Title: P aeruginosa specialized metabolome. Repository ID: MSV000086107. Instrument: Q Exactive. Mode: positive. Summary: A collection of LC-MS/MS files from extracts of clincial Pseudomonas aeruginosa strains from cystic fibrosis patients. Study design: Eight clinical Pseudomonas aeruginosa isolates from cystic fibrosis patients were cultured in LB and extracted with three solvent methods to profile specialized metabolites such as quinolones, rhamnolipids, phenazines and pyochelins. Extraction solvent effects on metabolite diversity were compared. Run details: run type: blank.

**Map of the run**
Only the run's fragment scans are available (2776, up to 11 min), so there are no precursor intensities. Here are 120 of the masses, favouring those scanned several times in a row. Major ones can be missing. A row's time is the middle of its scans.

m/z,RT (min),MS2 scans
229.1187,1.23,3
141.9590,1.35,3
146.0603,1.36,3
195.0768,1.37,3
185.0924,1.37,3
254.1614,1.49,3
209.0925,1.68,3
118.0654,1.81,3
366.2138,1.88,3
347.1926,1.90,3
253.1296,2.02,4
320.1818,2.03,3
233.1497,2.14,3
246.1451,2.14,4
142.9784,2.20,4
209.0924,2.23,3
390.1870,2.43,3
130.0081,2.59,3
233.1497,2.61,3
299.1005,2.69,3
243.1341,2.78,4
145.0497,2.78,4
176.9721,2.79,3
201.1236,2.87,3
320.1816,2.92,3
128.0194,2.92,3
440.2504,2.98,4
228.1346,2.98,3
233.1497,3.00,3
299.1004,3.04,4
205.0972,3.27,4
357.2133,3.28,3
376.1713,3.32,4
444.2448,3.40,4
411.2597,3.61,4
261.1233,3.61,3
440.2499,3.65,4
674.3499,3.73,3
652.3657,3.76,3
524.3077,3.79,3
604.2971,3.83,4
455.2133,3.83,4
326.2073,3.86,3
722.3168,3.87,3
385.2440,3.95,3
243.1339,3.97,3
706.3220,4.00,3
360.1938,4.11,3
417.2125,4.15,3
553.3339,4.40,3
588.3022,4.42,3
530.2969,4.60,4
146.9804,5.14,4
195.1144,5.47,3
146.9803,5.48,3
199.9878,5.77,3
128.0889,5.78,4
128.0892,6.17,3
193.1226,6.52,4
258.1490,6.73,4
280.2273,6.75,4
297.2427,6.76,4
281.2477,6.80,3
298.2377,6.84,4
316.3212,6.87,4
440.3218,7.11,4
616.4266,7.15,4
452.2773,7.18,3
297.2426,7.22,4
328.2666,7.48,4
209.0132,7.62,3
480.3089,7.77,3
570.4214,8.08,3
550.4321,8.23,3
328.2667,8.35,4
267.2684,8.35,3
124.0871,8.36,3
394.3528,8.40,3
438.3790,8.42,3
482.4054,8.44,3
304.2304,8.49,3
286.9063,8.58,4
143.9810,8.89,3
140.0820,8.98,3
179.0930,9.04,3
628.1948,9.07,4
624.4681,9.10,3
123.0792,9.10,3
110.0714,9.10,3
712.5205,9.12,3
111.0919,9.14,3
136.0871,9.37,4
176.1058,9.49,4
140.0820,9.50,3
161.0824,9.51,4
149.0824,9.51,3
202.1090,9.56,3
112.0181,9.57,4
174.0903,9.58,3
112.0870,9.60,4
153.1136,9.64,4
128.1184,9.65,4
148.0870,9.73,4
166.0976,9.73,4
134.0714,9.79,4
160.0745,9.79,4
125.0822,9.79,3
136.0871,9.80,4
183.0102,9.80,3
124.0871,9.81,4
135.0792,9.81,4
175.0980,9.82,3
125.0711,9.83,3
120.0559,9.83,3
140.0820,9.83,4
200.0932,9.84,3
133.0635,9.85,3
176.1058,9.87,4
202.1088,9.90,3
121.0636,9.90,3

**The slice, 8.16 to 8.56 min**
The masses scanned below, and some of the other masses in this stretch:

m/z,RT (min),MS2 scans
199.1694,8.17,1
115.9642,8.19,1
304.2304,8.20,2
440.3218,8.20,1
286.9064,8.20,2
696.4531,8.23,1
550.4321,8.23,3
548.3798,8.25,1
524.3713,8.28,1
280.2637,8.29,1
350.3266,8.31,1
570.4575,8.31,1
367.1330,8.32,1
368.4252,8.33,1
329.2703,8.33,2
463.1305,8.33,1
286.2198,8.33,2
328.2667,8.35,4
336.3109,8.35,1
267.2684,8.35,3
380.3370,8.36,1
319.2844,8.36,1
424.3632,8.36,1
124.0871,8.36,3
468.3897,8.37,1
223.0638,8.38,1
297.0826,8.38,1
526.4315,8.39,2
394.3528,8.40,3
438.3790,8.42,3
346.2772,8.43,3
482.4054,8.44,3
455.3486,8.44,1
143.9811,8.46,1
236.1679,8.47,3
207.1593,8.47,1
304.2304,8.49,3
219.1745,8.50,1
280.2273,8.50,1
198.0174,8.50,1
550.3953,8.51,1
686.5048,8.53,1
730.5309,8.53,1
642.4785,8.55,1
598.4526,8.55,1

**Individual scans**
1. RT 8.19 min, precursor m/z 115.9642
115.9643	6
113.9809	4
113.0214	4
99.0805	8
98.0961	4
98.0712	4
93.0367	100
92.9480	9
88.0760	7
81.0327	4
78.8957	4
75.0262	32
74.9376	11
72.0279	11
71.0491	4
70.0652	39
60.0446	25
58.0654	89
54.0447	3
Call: Not annotated.

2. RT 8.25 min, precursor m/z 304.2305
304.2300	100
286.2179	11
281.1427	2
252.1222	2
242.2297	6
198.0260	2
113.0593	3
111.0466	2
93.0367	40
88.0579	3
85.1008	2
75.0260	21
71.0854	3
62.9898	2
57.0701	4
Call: Ranked ion formulas (unconfirmed): C16H34NO2S+ 0.49. Low-mass fragments fit 71.0854 C5H11+, 57.0701 C4H9+.

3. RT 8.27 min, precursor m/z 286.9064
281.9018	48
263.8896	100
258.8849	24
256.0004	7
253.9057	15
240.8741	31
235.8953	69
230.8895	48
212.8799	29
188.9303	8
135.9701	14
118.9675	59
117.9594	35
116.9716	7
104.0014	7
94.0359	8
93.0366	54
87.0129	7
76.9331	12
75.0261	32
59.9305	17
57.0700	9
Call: Likely inorganic or metal-containing ion.

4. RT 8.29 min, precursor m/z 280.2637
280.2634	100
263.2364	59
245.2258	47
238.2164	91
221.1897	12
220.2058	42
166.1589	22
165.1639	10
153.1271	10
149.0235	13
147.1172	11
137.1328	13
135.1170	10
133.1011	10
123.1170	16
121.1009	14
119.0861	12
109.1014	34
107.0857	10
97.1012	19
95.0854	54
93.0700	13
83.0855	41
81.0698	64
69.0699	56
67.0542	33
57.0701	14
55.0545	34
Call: Tentatively the lipid FA 18:2 amide (C18H33NO, [M+H]+).
Assigned peaks: 55.0545 = C4H7+ | 57.0701 = C4H9+ | 67.0542 = C5H7+ | 69.0699 = C5H9+ | 81.0698 = C6H9+ | 83.0855 = C6H11+ | 93.0700 = C7H9+ | 95.0854 = C7H11+ | 97.1012 = C7H13+ | 107.0857 = C8H11+ | 109.1014 = C8H13+ | 119.0861 = C9H11+ | 121.1009 = C9H13+ | 123.1170 = C9H15+ | 133.1011 = C10H13+ | 135.1170 = C10H15+ | 137.1328 = C10H17+ | 147.1172 = C11H15+ | 153.1271 = C10H17O+ | 165.1639 = C12H21+ | 166.1589 = C11H20N+ | 220.2058 = C15H26N+ (C3H8O lost) | 221.1897 = C15H25O+ (C3H9N lost) | 238.2164 = C15H28NO+ (C3H6 lost) | 245.2258 = C18H29+ (H2O + NH3 lost) | 263.2364 = C18H31O+ (NH3 lost) | 280.2634 = precursor

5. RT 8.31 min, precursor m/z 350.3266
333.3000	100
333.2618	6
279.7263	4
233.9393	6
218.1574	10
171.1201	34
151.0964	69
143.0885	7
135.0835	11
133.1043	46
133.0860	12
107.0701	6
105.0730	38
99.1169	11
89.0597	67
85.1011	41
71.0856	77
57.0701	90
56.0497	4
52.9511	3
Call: Tentatively 2-[2-(2-tridecoxyethoxy)ethoxy]ethanol, CCCCCCCCCCCCCOCCOCCOCCO or a related isomer (C19H40O4, [M+NH4]+).
Chance of each structure for C19H40O4 [M+NH4]+: 2-[2-(2-tridecoxyethoxy)ethoxy]ethanol, CCCCCCCCCCCCCOCCOCCOCCO, p=35% | 2-[2-[2-(11-methyldodecoxy)ethoxy]ethoxy]ethanol, CC(C)CCCCCCCCCCOCCOCCOCCO, p=5% | none of these, p=60%
Assigned peaks: 57.0701 = C4H9+ | 71.0856 = C5H11+ | 85.1011 = C6H13+ | 99.1169 = C7H15+ | 107.0701 = C4H11O3+ | 151.0964 = C6H15O4+ | 333.3000 = C19H41O4+ (NH3 lost)

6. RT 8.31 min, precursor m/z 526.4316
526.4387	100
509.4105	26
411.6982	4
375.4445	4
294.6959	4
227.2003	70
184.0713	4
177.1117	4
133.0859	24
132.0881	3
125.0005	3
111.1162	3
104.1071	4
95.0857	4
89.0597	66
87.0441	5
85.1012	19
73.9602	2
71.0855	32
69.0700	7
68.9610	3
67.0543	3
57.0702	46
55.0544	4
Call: Low-mass fragments fit 133.0859 C6H13O3+, 104.1071 C5H14NO+, 95.0857 C7H11+, 89.0597 C4H9O2+, 87.0441 C4H7O2+, 85.1012 C6H13+, 71.0855 C5H11+, 69.0700 C5H9+, 57.0702 C4H9+, 55.0544 C4H7+. Possible markers: 133.0859 (polyethylene glycol unit), 89.0597 (polyethylene glycol unit).

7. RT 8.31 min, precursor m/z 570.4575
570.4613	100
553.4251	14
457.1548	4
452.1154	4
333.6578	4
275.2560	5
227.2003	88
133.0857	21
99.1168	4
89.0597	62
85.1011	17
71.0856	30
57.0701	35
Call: Low-mass fragments fit 133.0857 C6H13O3+, 89.0597 C4H9O2+, 85.1011 C6H13+, 71.0856 C5H11+, 57.0701 C4H9+. Possible markers: 133.0857 (polyethylene glycol unit), 89.0597 (polyethylene glycol unit).

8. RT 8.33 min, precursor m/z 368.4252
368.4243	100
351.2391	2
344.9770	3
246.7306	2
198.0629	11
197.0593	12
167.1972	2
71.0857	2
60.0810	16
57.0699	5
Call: Best ion formula, uncertain: C25H54N+.

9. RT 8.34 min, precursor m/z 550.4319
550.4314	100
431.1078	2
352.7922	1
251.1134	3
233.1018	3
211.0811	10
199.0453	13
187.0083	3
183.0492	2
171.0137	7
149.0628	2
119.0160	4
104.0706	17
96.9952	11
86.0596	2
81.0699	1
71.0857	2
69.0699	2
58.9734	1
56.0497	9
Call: Low-mass fragments fit 104.0706 C4H10NO2+, 86.0596 C4H8NO+, 81.0699 C6H9+, 71.0857 C5H11+, 69.0699 C5H9+, 56.0497 C3H6N+.

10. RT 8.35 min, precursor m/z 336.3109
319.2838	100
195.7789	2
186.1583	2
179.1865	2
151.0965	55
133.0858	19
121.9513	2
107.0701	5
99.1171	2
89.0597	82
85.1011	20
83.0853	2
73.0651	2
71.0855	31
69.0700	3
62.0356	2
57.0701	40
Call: [M+NH4]+ of C18H38O4; probably Triethylene Glycol Monododecyl Ether, CCCCCCCCCCCCOCCOCCOCCO or a near isomer. Likely class: Organooxygen compounds.
Assigned peaks: 57.0701 = C4H9+ | 71.0855 = C5H11+ | 85.1011 = C6H13+ | 107.0701 = C4H11O3+ | 151.0965 = C6H15O4+ | 319.2838 = C18H39O4+ (NH3 lost)

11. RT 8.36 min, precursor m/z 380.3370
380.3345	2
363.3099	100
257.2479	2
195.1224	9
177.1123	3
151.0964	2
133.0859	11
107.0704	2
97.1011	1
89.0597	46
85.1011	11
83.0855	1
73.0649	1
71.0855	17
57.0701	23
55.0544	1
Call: [M+NH4]+ of C20H42O5; probably 3,6,9,12-Tetraoxatetracosan-1-ol, CCCCCCCCCCCCOCCOCCOCCOCCO or a near isomer. Likely class: Organooxygen compounds.
Assigned peaks: 57.0701 = C4H9+ | 71.0855 = C5H11+ | 85.1011 = C6H13+ | 195.1224 = C8H19O5+ | 363.3099 = C20H43O5+ (NH3 lost) | 380.3345 = precursor

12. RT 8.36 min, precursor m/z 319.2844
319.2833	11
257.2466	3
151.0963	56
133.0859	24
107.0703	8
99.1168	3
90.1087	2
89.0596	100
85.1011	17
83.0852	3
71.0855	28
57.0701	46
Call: Elutes with scan 10, and together they fit one molecule, C18H38O4, as [M+NH4]+ there and [M+H]+ here. Neutral formula C18H38O4 ([M+H]+); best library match Triethylene Glycol Monododecyl Ether, SMILES CCCCCCCCCCCCOCCOCCOCCO. Chain, branch and double-bond positions are not determined.
Assigned peaks: 57.0701 = C4H9+ | 71.0855 = C5H11+ | 85.1011 = C6H13+ | 99.1168 = C7H15+ | 107.0703 = C4H11O3+ | 151.0963 = C6H15O4+ | 319.2833 = precursor

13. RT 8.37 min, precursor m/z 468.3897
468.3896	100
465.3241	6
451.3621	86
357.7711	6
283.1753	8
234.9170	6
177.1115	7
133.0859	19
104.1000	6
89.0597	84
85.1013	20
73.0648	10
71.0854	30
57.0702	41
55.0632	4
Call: Tentatively Hexaethylene glycol monododecyl ether, CCCCCCCCCCCCOCCOCCOCCOCCOCCOCCO or a related isomer (C24H50O7, [M+NH4]+). Likely class: Organooxygen compounds.
Assigned peaks: 57.0702 = C4H9+ | 71.0854 = C5H11+ | 73.0648 = C4H9O+ | 85.1013 = C6H13+ | 283.1753 = C12H27O7+ | 451.3621 = C24H51O7+ (NH3 lost) | 468.3896 = precursor

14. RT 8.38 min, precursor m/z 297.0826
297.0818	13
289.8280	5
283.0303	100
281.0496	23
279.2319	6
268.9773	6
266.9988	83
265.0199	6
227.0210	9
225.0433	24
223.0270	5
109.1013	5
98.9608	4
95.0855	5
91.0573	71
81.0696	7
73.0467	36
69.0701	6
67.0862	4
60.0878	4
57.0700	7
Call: Likely siloxane background ion.

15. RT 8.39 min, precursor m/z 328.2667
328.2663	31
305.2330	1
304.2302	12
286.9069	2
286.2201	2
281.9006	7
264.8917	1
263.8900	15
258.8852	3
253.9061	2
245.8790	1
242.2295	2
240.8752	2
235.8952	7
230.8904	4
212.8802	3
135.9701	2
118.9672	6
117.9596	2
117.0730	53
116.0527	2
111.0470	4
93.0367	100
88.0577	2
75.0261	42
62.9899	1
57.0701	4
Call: Ranked ion formulas (unconfirmed): C19H38NOS+ 0.10.

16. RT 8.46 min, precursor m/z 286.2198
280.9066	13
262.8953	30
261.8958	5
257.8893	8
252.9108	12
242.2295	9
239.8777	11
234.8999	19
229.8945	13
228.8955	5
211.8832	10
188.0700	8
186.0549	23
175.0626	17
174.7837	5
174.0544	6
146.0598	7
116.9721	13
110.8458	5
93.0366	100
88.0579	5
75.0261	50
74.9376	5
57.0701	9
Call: Ranked ion formulas (unconfirmed): C16H32NOS+ 0.14. Low-mass fragments fit 57.0701 C4H9+.

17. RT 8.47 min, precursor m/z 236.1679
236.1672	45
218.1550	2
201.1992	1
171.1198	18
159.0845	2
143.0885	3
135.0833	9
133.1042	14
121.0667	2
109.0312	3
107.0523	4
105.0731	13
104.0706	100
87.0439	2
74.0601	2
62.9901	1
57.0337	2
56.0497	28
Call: Ranked ion formulas (unconfirmed): C11H26NO2S+ 0.90. The first would be C11H25NO2S as [M+H]+. Assuming C11H26NO2S+: assigned ions: 171.1198 C10H19S+, 135.0833 C6H15OS+, 133.1042 C7H17S+, 107.0523 C4H11OS+, 104.0706 C4H10NO2+, 56.0497 C3H6N+.

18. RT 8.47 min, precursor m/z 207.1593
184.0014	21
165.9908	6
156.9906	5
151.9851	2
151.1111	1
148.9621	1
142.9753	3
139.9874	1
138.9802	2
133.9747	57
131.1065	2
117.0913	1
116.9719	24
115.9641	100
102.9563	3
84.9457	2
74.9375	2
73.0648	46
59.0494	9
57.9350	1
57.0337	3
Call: C10H23O4+; most likely C10H22O4 as [M+H]+. No structure assigned. Some main peaks are unassigned, so the spectrum may be mixed.

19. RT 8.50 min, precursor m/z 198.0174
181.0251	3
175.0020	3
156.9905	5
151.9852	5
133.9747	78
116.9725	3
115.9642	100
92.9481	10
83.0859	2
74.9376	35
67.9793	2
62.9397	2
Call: Likely inorganic or metal-containing ion.

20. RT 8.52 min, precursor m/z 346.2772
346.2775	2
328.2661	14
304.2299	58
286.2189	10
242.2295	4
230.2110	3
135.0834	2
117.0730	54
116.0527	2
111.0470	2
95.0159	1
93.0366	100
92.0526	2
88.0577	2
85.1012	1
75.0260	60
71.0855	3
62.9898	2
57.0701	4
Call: Ranked ion formulas (unconfirmed): C19H40NO2S+ 0.86. The first would be C19H39NO2S as [M+H]+. Assuming C19H40NO2S+: fragments: 328.2661 C19H38NOS+, 304.2299 C16H34NO2S+, 286.2189 C16H32NOS+, 117.0730 C6H13S+, 93.0366 C3H9OS+, 75.0260 C3H7S+, 57.0701 C4H9+. Mass differences fit H2O to 328.2661, C3H6 to 304.2299.

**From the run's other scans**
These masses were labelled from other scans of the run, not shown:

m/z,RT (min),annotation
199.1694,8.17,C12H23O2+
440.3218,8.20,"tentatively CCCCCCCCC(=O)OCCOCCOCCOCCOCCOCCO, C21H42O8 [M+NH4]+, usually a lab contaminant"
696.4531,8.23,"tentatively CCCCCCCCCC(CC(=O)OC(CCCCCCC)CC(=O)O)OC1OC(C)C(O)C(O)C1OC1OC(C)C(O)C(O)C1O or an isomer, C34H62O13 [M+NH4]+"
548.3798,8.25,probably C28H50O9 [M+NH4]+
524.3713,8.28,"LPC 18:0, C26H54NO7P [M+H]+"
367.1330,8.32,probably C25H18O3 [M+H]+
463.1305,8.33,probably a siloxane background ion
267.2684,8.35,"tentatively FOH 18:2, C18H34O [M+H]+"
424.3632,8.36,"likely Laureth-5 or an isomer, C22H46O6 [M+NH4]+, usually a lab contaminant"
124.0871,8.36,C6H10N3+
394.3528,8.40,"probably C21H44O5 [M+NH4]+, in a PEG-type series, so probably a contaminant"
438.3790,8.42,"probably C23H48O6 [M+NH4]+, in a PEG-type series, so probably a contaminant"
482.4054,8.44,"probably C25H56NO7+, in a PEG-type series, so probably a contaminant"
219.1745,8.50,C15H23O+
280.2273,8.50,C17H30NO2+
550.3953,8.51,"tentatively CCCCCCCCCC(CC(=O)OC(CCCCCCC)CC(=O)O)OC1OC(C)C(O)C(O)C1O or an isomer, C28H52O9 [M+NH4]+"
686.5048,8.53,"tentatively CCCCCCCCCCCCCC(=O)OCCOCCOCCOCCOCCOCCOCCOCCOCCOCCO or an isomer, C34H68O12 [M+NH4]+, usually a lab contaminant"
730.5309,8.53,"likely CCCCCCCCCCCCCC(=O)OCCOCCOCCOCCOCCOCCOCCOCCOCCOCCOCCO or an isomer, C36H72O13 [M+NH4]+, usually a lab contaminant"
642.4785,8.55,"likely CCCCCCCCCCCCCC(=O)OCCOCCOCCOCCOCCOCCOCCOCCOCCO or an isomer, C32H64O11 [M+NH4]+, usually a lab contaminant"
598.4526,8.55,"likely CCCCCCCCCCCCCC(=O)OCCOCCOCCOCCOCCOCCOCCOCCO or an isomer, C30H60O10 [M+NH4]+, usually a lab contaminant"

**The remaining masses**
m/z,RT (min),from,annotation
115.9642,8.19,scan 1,unassigned
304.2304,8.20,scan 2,unassigned
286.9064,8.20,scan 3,probably an inorganic or metal-containing ion
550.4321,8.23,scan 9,unassigned
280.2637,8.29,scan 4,"tentatively FA 18:2 amide, C18H33NO [M+H]+"
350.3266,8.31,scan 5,"tentatively 2-[2-(2-tridecoxyethoxy)ethoxy]ethanol or an isomer, C19H40O4 [M+NH4]+, usually a lab contaminant"
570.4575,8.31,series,"probably a PEG-type polymer or detergent, one of a series 44.026 Da apart in neutral mass"
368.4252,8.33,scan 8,tentatively C25H54N+
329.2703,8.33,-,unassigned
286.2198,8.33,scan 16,unassigned
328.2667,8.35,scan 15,unassigned
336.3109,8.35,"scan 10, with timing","probably [M+NH4]+ of the molecule that gives 319.2844 (putatively Triethylene Glycol Monododecyl Ether or an isomer), usually a lab contaminant"
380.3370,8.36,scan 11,"likely 3,6,9,12-Tetraoxatetracosan-1-ol or an isomer, C20H42O5 [M+NH4]+, usually a lab contaminant"
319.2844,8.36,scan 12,"putatively Triethylene Glycol Monododecyl Ether or an isomer, C18H38O4 [M+H]+, usually a lab contaminant"
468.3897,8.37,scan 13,"tentatively Hexaethylene glycol monododecyl ether or an isomer, C24H50O7 [M+NH4]+, usually a lab contaminant"
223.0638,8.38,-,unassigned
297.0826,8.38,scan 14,probably a siloxane background ion
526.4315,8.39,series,"probably a PEG-type polymer or detergent, one of a series 44.026 Da apart in neutral mass"
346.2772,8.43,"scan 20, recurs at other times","unassigned (perhaps background, or a peak's tail)"
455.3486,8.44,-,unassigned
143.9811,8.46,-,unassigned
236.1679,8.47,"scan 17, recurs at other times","unassigned (perhaps background, or a peak's tail)"
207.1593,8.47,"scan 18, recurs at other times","probably C10H22O4 [M+H]+ (the spectrum may be mixed) (perhaps background, or a peak's tail)"
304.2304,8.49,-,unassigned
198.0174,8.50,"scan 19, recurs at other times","probably an inorganic or metal-containing ion (perhaps background, or a peak's tail)"

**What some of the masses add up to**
- At 8.36 min, 2 masses probably come from one molecule, putatively Triethylene Glycol Monododecyl Ether or an isomer (C18H38O4), usually a lab contaminant: 319.2844 [M+H]+ and 336.3109 [M+NH4]+.